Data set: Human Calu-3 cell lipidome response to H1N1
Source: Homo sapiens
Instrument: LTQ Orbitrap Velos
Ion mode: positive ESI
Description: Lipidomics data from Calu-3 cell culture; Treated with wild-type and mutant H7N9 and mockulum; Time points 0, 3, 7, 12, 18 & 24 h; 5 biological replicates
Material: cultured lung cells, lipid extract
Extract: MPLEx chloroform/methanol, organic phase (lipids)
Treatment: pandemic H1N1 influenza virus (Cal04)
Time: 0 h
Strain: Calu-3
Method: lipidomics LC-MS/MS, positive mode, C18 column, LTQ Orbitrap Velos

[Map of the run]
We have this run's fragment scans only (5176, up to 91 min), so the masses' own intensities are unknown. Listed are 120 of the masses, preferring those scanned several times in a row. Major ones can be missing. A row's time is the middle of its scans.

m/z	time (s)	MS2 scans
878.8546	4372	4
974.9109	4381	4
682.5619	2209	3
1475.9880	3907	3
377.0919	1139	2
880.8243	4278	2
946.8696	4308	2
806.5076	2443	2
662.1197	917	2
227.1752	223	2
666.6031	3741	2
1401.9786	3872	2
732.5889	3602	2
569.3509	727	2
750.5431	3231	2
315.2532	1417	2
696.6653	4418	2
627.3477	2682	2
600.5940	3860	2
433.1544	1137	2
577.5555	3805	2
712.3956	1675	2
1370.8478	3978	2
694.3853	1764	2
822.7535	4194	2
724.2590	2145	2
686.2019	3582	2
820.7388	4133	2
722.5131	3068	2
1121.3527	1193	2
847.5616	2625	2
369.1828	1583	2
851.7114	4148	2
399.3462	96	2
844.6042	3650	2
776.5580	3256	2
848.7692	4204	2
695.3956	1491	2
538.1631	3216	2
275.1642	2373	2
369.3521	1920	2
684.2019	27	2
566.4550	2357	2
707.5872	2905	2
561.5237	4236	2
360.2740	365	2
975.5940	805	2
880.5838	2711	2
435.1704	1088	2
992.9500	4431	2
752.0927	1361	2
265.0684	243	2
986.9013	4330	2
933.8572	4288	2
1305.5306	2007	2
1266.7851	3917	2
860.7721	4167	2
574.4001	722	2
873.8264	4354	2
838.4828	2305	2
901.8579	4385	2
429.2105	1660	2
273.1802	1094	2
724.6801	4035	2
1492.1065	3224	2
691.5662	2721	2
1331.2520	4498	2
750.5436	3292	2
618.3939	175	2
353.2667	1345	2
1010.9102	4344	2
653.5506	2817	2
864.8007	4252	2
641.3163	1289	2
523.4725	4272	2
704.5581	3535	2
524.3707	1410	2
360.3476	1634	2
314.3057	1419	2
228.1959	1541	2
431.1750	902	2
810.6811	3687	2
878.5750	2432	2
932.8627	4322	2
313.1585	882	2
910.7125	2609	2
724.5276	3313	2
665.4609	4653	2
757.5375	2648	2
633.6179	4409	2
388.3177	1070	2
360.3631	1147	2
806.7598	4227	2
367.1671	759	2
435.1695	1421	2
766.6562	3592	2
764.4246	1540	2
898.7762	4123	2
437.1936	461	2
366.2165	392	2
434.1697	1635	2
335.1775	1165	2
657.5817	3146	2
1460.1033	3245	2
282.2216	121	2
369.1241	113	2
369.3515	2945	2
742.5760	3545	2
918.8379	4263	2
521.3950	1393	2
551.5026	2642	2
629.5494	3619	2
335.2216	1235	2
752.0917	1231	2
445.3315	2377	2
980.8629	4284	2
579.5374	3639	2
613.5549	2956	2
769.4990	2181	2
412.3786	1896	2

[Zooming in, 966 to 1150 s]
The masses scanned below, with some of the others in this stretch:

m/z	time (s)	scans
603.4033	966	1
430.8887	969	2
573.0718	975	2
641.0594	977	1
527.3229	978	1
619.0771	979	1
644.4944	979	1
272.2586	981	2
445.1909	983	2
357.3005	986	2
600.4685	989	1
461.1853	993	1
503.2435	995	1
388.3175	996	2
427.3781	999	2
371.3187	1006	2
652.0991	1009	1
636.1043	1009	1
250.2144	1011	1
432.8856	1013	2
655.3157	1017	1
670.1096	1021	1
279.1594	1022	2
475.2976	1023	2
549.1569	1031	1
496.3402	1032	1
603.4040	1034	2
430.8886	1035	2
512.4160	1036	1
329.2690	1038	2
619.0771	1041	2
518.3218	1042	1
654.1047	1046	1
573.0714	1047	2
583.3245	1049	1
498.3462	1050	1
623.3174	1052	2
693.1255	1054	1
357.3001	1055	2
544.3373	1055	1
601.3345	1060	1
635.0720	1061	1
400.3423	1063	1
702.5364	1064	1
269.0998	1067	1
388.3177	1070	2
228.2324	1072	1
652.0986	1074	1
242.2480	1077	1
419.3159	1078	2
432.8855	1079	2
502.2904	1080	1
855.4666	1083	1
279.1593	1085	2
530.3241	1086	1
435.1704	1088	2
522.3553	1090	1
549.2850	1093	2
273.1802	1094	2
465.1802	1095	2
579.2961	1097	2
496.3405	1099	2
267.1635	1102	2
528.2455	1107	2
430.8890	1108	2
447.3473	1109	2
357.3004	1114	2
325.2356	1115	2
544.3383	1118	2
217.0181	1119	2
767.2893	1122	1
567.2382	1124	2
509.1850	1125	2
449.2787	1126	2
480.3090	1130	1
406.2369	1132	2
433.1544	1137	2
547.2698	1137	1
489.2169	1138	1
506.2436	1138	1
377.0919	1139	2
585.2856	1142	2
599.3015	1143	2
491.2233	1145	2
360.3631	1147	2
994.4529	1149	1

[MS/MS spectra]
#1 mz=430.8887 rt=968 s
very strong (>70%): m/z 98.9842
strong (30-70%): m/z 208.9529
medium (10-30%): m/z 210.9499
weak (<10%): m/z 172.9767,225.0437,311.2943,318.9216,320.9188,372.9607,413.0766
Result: Reads as inorganic or metal-containing ion.

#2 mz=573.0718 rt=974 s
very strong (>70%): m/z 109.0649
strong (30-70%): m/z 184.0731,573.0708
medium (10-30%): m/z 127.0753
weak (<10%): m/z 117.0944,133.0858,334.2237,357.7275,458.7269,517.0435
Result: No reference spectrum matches. No formula scored well. By mass alone: 127.0753 C7H11O2+, 109.0649 C7H9O+.

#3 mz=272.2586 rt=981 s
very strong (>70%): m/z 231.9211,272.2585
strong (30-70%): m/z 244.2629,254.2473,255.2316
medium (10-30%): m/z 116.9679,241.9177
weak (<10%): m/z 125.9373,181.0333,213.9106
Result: The ion is C16H34NO2+. A better scan would help confirm this.

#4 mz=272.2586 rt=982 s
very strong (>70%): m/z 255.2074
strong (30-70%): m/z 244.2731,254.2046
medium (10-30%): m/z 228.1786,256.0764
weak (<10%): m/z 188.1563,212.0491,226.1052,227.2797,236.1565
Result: The ion is C16H34NO2+. Much of the strong signal is not assigned to this ion.

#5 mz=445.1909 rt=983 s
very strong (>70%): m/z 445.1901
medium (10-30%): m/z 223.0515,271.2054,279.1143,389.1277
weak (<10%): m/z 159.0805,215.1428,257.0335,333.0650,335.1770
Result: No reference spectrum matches. Ranked ion formulas (unconfirmed): C21H35O6P2+ 0.18. Neutral losses: C4H8 to 389.1277.

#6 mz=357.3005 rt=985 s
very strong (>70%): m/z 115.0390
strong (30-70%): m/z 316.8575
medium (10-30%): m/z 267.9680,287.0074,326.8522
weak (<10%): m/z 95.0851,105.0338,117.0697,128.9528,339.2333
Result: Best ion formula, uncertain: C21H41O4+.

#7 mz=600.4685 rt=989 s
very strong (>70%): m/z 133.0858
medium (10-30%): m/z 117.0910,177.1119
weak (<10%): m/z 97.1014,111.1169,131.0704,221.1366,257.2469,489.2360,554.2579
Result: Fragment formulas: 257.2469 C16H33O2+, 177.1119 C8H17O4+, 133.0858 C6H13O3+, 117.0910 C6H13O2+. Likely Polidocanol, CCCCCCCCCCCCOCCOCCOCCOCCOCCOCCOCCOCCOCCO or a close isomer (C30H62O10, [M+NH4]+). Class: Organooxygen compounds.

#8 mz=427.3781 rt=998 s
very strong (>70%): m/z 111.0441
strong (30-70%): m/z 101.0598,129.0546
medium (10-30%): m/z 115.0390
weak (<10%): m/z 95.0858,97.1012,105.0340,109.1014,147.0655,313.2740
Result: Fragments: 129.0546 C6H9O3+, 115.0390 C5H7O3+, 111.0441 C6H7O2+, 101.0598 C5H9O2+. Likely formula C26H50O4 ([M+H]+, ion C26H51O4+). Class: Fatty Acyls.
Candidates for C26H50O4 [M+H]+, with the chance of each:
bis(8-methylnonyl) hexanedioate, CC(C)CCCCCCCOC(=O)CCCCC(=O)OCCCCCCCC(C)C: 0.21
didecyl hexanedioate, CCCCCCCCCCOC(=O)CCCCC(=O)OCCCCCCCCCC: 0.08
bis(5-methyl-2-propan-2-ylhexyl) hexanedioate, CC(C)CCC(COC(=O)CCCCC(=O)OCC(CCC(C)C)C(C)C)C(C)C: 0.03
none of these: 0.68

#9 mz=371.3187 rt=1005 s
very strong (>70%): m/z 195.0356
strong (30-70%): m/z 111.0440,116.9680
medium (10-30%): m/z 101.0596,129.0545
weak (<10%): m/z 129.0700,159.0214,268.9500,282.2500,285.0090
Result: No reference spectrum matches. No formula scored well. By mass alone: 129.0700 C10H9+, 129.0545 C6H9O3+, 111.0440 C6H7O2+, 101.0596 C5H9O2+.

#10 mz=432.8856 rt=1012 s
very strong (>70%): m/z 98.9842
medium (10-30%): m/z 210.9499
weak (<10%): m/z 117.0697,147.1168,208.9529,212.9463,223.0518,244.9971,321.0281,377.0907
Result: Reads as inorganic or metal-containing ion.

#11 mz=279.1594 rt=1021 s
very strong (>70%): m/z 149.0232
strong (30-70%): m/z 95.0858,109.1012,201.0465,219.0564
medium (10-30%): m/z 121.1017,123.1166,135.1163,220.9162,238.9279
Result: Likely formula C16H22O4 ([M+H]+, ion C16H23O4+). Class: Benzene and substituted derivatives. A better scan would help confirm this.

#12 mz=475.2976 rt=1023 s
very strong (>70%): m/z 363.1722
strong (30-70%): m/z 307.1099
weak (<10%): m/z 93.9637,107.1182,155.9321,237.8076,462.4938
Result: Peaks explained: 363.1722 C20H28O4P+, 307.1099 C16H20O4P+. [M+H]+ of C28H43O4P; best candidate, uncertain: CC(C)(C)CC(C)(C)c1ccc(OP(=O)(O)Oc2ccc(C(C)(C)CC(C)(C)C)cc2)cc1. Class: Organic phosphoric acids and derivatives.
Candidates for C28H43O4P [M+H]+, with the chance of each:
CC(C)(C)CC(C)(C)c1ccc(OP(=O)(O)Oc2ccc(C(C)(C)CC(C)(C)C)cc2)cc1: 0.54
none of these: 0.46

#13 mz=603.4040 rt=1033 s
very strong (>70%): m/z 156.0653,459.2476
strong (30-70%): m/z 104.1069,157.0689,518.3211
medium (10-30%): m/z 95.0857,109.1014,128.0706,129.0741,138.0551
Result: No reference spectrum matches. No formula scored well. By mass alone: 156.0653 C7H10NO3+, 128.0706 C6H10NO2+, 109.1014 C8H13+, 104.1069 C5H14NO+, 95.0857 C7H11+. Often a marker: 104.1069 (choline); isomers are possible.

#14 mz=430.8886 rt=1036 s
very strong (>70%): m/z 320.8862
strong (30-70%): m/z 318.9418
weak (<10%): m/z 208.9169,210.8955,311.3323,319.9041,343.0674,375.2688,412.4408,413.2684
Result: Reads as inorganic or metal-containing ion.

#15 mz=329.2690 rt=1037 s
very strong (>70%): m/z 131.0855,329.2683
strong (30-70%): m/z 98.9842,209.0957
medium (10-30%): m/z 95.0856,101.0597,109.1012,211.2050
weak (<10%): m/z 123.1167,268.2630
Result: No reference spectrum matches. No formula scored well. By mass alone: 123.1167 C9H15+, 109.1012 C8H13+, 101.0597 C5H9O2+, 95.0856 C7H11+.

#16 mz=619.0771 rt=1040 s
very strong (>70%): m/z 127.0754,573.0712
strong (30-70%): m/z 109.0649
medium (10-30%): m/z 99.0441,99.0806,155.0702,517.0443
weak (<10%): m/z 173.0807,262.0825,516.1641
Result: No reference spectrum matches. Ranked ion formulas (unconfirmed): C23H23O20+ 0.79; C23H28BrN2O13+ 0.10. Top candidate: [M+H]+ of C23H22O20. Assuming C23H23O20+: fragments: 573.0712 C22H21O18+, 517.0443 C19H17O17+, 155.0702 C8H11O3+, 127.0754 C7H11O2+, 109.0649 C7H9O+, 99.0441 C5H7O2+. Neutral losses: CH2O2 to 573.0712.

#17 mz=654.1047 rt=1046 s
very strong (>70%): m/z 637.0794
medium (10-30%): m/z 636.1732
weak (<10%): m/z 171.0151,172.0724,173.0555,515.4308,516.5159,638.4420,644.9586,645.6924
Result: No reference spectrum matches. Ranked ion formulas (unconfirmed): C25H24N3O18+ 0.29. Neutral losses: NH3 to 637.0794. By mass alone: 173.0555 C6H9N2O4+.

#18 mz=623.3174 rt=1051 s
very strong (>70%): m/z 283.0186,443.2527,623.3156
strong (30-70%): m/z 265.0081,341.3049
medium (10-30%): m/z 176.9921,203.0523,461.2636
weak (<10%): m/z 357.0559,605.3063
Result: Fragment formulas: 443.2527 C21H41NaO6P+, 341.3049 C21H41O3+, 283.0186 C6H13NaO9P+, 265.0081 C6H11NaO8P+. Tentatively the lipid LPI 18:0 (C27H53O12P, [M+Na]+).

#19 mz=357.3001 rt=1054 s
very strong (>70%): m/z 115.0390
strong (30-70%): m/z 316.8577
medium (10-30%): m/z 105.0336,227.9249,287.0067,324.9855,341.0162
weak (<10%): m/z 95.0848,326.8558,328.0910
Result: Likely formula C21H40O4 ([M+H]+, ion C21H41O4+).

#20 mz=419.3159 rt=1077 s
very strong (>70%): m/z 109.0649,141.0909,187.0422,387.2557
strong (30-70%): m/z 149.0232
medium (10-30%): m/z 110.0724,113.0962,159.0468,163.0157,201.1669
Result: Likely formula C26H42O4 ([M+H]+, ion C26H43O4+). Class: Benzene and substituted derivatives. A better scan would help confirm this.
Candidates for C26H42O4 [M+H]+, with the chance of each:
Diisononyl phthalate, CC(C)CCCCCCOC(=O)c1ccccc1C(=O)OCCCCCCC(C)C: 0.11
Octyl decyl phthalate, CCCCCCCCCCOC(=O)c1ccccc1C(=O)OCCCCCCCC: 0.03
none of these: 0.86

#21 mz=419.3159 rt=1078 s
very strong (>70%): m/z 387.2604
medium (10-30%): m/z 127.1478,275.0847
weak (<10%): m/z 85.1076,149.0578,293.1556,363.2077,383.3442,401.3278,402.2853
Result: Best ion formula, uncertain: C26H43O4+. A better scan would help confirm this. Much of the strong signal is not assigned to this ion.

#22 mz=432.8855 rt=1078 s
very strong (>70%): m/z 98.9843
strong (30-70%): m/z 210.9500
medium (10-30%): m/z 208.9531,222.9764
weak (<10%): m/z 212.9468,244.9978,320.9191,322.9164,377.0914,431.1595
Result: Reads as inorganic or metal-containing ion.

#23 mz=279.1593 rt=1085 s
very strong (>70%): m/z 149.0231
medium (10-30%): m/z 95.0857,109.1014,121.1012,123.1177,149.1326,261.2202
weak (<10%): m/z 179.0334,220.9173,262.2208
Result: Likely formula C16H22O4 ([M+H]+, ion C16H23O4+). Class: Benzene and substituted derivatives. A better scan would help confirm this.

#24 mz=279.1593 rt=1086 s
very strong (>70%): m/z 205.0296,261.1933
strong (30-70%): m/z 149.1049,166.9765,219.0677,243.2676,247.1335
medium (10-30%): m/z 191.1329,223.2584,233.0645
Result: The ion is C16H23O4+. A better scan would help confirm this. Much of the strong signal is not assigned to this ion.

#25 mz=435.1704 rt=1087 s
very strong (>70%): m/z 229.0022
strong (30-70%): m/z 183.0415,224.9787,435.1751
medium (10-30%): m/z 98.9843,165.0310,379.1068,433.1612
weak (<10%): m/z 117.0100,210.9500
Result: Likely formula C19H32O7P2 ([M+H]+, ion C19H33O7P2+). A better scan would help confirm this.
Candidates for C19H32O7P2 [M+H]+, with the chance of each:
CC(C)(C)c1ccc(OP2OCC(CO)(COP(O)O)CO2)c(C(C)(C)C)c1 (in silico): 0.13
none of these: 0.87

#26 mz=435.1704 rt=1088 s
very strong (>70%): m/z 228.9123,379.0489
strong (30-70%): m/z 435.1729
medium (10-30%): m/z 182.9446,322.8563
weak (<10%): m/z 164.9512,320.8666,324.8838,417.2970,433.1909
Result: Best ion formula, uncertain: C19H33O7P2+. A better scan would help confirm this. Much of the strong signal is not assigned to this ion.

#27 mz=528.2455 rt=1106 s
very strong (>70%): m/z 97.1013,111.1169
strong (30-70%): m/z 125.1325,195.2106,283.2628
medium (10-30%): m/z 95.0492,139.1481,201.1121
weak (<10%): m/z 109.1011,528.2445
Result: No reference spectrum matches. Ranked ion formulas (unconfirmed): C25H38NO11+ 0.37. By mass alone: 139.1481 C10H19+, 125.1325 C9H17+, 111.1169 C8H15+, 97.1013 C7H13+, 95.0492 C6H7O+.

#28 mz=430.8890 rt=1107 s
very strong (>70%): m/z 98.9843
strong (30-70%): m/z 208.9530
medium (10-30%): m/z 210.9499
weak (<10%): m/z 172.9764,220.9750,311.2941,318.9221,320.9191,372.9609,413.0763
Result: Reads as inorganic or metal-containing ion.

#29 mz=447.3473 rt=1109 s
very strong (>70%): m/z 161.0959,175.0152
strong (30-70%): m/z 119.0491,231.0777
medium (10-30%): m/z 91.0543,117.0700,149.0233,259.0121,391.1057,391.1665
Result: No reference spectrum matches. No formula scored well. By mass alone: 117.0700 C9H9+, 91.0543 C7H7+. Often a marker: 91.0543 (benzyl or tropylium); isomers are possible.

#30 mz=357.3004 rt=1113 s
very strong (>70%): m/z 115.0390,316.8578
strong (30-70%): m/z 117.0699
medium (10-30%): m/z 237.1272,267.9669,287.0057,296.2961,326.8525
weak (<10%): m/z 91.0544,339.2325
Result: Peaks explained: 117.0699 C9H9+, 115.0390 C5H7O3+, 91.0544 C7H7+. Best ion formula, uncertain: C21H41O4+.

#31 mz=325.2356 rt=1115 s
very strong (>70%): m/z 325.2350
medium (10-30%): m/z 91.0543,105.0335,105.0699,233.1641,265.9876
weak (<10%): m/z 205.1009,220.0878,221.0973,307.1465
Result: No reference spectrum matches. No formula scored well. By mass alone: 105.0699 C8H9+, 91.0543 C7H7+. Often a marker: 91.0543 (benzyl or tropylium); isomers are possible.

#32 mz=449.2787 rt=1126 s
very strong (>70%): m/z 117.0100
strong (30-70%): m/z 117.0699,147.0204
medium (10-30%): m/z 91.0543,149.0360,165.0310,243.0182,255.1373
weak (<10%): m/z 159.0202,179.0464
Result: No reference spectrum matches. No formula scored well. By mass alone: 117.0699 C9H9+, 91.0543 C7H7+. Often a marker: 91.0543 (benzyl or tropylium); isomers are possible.

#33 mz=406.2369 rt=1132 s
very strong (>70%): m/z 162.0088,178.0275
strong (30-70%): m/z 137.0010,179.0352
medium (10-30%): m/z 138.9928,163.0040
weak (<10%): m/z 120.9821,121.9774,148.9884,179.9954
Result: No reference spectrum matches. Ranked ion formulas (unconfirmed): C18H36N3O5S+ 0.35.

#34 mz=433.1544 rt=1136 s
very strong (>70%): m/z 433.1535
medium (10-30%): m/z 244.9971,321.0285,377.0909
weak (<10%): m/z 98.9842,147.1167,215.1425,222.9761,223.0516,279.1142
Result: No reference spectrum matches. Ranked ion formulas (unconfirmed): C24H27NaO4P+ 0.09. Neutral losses: C4H8 to 377.0909. By mass alone: 147.1167 C11H15+.

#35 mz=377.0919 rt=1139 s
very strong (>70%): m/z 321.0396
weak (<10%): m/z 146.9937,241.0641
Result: Probably not a sample metabolite as such: calcium adduct ion, CaC17H21O7+. A better scan would help confirm this.

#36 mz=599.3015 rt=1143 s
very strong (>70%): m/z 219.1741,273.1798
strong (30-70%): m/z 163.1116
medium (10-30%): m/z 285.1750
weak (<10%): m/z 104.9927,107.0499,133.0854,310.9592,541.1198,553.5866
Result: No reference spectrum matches. No formula scored well. By mass alone: 163.1116 C11H15O+.

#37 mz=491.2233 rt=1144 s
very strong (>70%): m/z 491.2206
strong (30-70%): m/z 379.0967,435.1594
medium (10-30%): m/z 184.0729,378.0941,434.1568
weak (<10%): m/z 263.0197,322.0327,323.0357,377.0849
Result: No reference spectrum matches. Ranked ion formulas (unconfirmed): C21H35N2O11+ 0.13. Neutral losses: C4H8 to 435.1594.

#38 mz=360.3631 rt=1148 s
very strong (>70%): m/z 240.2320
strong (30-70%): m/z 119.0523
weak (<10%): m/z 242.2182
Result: The ion is C25H46N+. A better scan would help confirm this.

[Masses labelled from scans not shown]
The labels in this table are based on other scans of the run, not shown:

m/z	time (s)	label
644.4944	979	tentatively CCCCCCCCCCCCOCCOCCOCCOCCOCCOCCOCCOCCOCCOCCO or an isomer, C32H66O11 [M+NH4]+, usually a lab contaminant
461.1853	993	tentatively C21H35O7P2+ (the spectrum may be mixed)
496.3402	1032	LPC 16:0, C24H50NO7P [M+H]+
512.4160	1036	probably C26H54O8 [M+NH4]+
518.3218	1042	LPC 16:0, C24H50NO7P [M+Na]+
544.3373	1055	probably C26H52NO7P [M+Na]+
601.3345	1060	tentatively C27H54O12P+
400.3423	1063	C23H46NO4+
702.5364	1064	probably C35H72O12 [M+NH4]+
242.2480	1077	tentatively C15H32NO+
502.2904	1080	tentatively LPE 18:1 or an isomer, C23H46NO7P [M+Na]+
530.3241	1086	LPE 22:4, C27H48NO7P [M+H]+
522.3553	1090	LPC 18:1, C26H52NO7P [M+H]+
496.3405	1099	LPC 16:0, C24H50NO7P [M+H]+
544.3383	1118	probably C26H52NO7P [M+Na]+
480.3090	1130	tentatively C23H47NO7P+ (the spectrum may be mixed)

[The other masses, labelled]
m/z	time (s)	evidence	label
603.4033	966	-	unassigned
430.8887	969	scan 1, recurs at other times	probably an inorganic or metal-containing ion (perhaps background, or a peak's tail)
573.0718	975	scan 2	unassigned
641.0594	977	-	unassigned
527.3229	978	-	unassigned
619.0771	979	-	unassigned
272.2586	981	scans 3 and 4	probably C16H34NO2+
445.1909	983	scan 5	unassigned
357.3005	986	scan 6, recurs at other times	tentatively C21H41O4+ (perhaps background, or a peak's tail)
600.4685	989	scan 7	likely Polidocanol or an isomer, C30H62O10 [M+NH4]+, usually a lab contaminant
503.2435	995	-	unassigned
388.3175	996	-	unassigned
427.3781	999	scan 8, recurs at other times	probably C26H50O4 [M+H]+ (perhaps background, or a peak's tail)
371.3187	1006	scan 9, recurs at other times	unassigned (perhaps background, or a peak's tail)
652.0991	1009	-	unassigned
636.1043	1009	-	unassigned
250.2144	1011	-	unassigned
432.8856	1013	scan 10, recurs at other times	probably an inorganic or metal-containing ion (perhaps background, or a peak's tail)
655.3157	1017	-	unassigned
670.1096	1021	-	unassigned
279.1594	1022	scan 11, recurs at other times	probably C16H22O4 [M+H]+ (perhaps background, or a peak's tail)
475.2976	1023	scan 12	tentatively CC(C)(C)CC(C)(C)c1ccc(OP(=O)(O)Oc2ccc(C(C)(C)CC(C)(C)C)cc2)cc1, C28H43O4P [M+H]+, usually a lab contaminant
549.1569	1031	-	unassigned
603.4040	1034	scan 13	unassigned
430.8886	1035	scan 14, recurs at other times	probably an inorganic or metal-containing ion (perhaps background, or a peak's tail)
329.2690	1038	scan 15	unassigned
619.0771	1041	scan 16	unassigned
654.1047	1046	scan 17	unassigned
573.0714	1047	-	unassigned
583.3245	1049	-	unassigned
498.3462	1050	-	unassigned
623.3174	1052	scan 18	tentatively LPI 18:0, C27H53O12P [M+Na]+
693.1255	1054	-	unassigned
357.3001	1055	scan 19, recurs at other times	probably C21H40O4 [M+H]+ (perhaps background, or a peak's tail)
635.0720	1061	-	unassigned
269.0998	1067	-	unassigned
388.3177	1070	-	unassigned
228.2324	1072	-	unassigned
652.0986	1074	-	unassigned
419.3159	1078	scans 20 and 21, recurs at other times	probably C26H42O4 [M+H]+ (perhaps background, or a peak's tail)
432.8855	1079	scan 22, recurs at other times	probably an inorganic or metal-containing ion (perhaps background, or a peak's tail)
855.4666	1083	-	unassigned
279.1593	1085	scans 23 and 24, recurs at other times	probably C16H22O4 [M+H]+ (perhaps background, or a peak's tail)
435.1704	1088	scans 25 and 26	probably C19H32O7P2 [M+H]+
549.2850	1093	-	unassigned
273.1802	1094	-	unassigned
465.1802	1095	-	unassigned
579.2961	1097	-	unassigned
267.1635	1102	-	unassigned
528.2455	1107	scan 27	unassigned
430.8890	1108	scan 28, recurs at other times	probably an inorganic or metal-containing ion (perhaps background, or a peak's tail)
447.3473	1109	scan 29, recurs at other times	unassigned (perhaps background, or a peak's tail)
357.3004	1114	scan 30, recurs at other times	tentatively C21H41O4+ (perhaps background, or a peak's tail)
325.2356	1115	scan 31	unassigned
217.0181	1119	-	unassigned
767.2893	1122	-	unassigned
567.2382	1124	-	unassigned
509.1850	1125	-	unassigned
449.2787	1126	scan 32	unassigned
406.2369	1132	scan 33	unassigned
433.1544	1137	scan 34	unassigned
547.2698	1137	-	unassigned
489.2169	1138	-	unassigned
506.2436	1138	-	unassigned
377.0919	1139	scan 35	probably a calcium adduct ion
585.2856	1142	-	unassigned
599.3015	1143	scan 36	unassigned
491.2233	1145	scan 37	unassigned
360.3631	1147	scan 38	probably C25H46N+
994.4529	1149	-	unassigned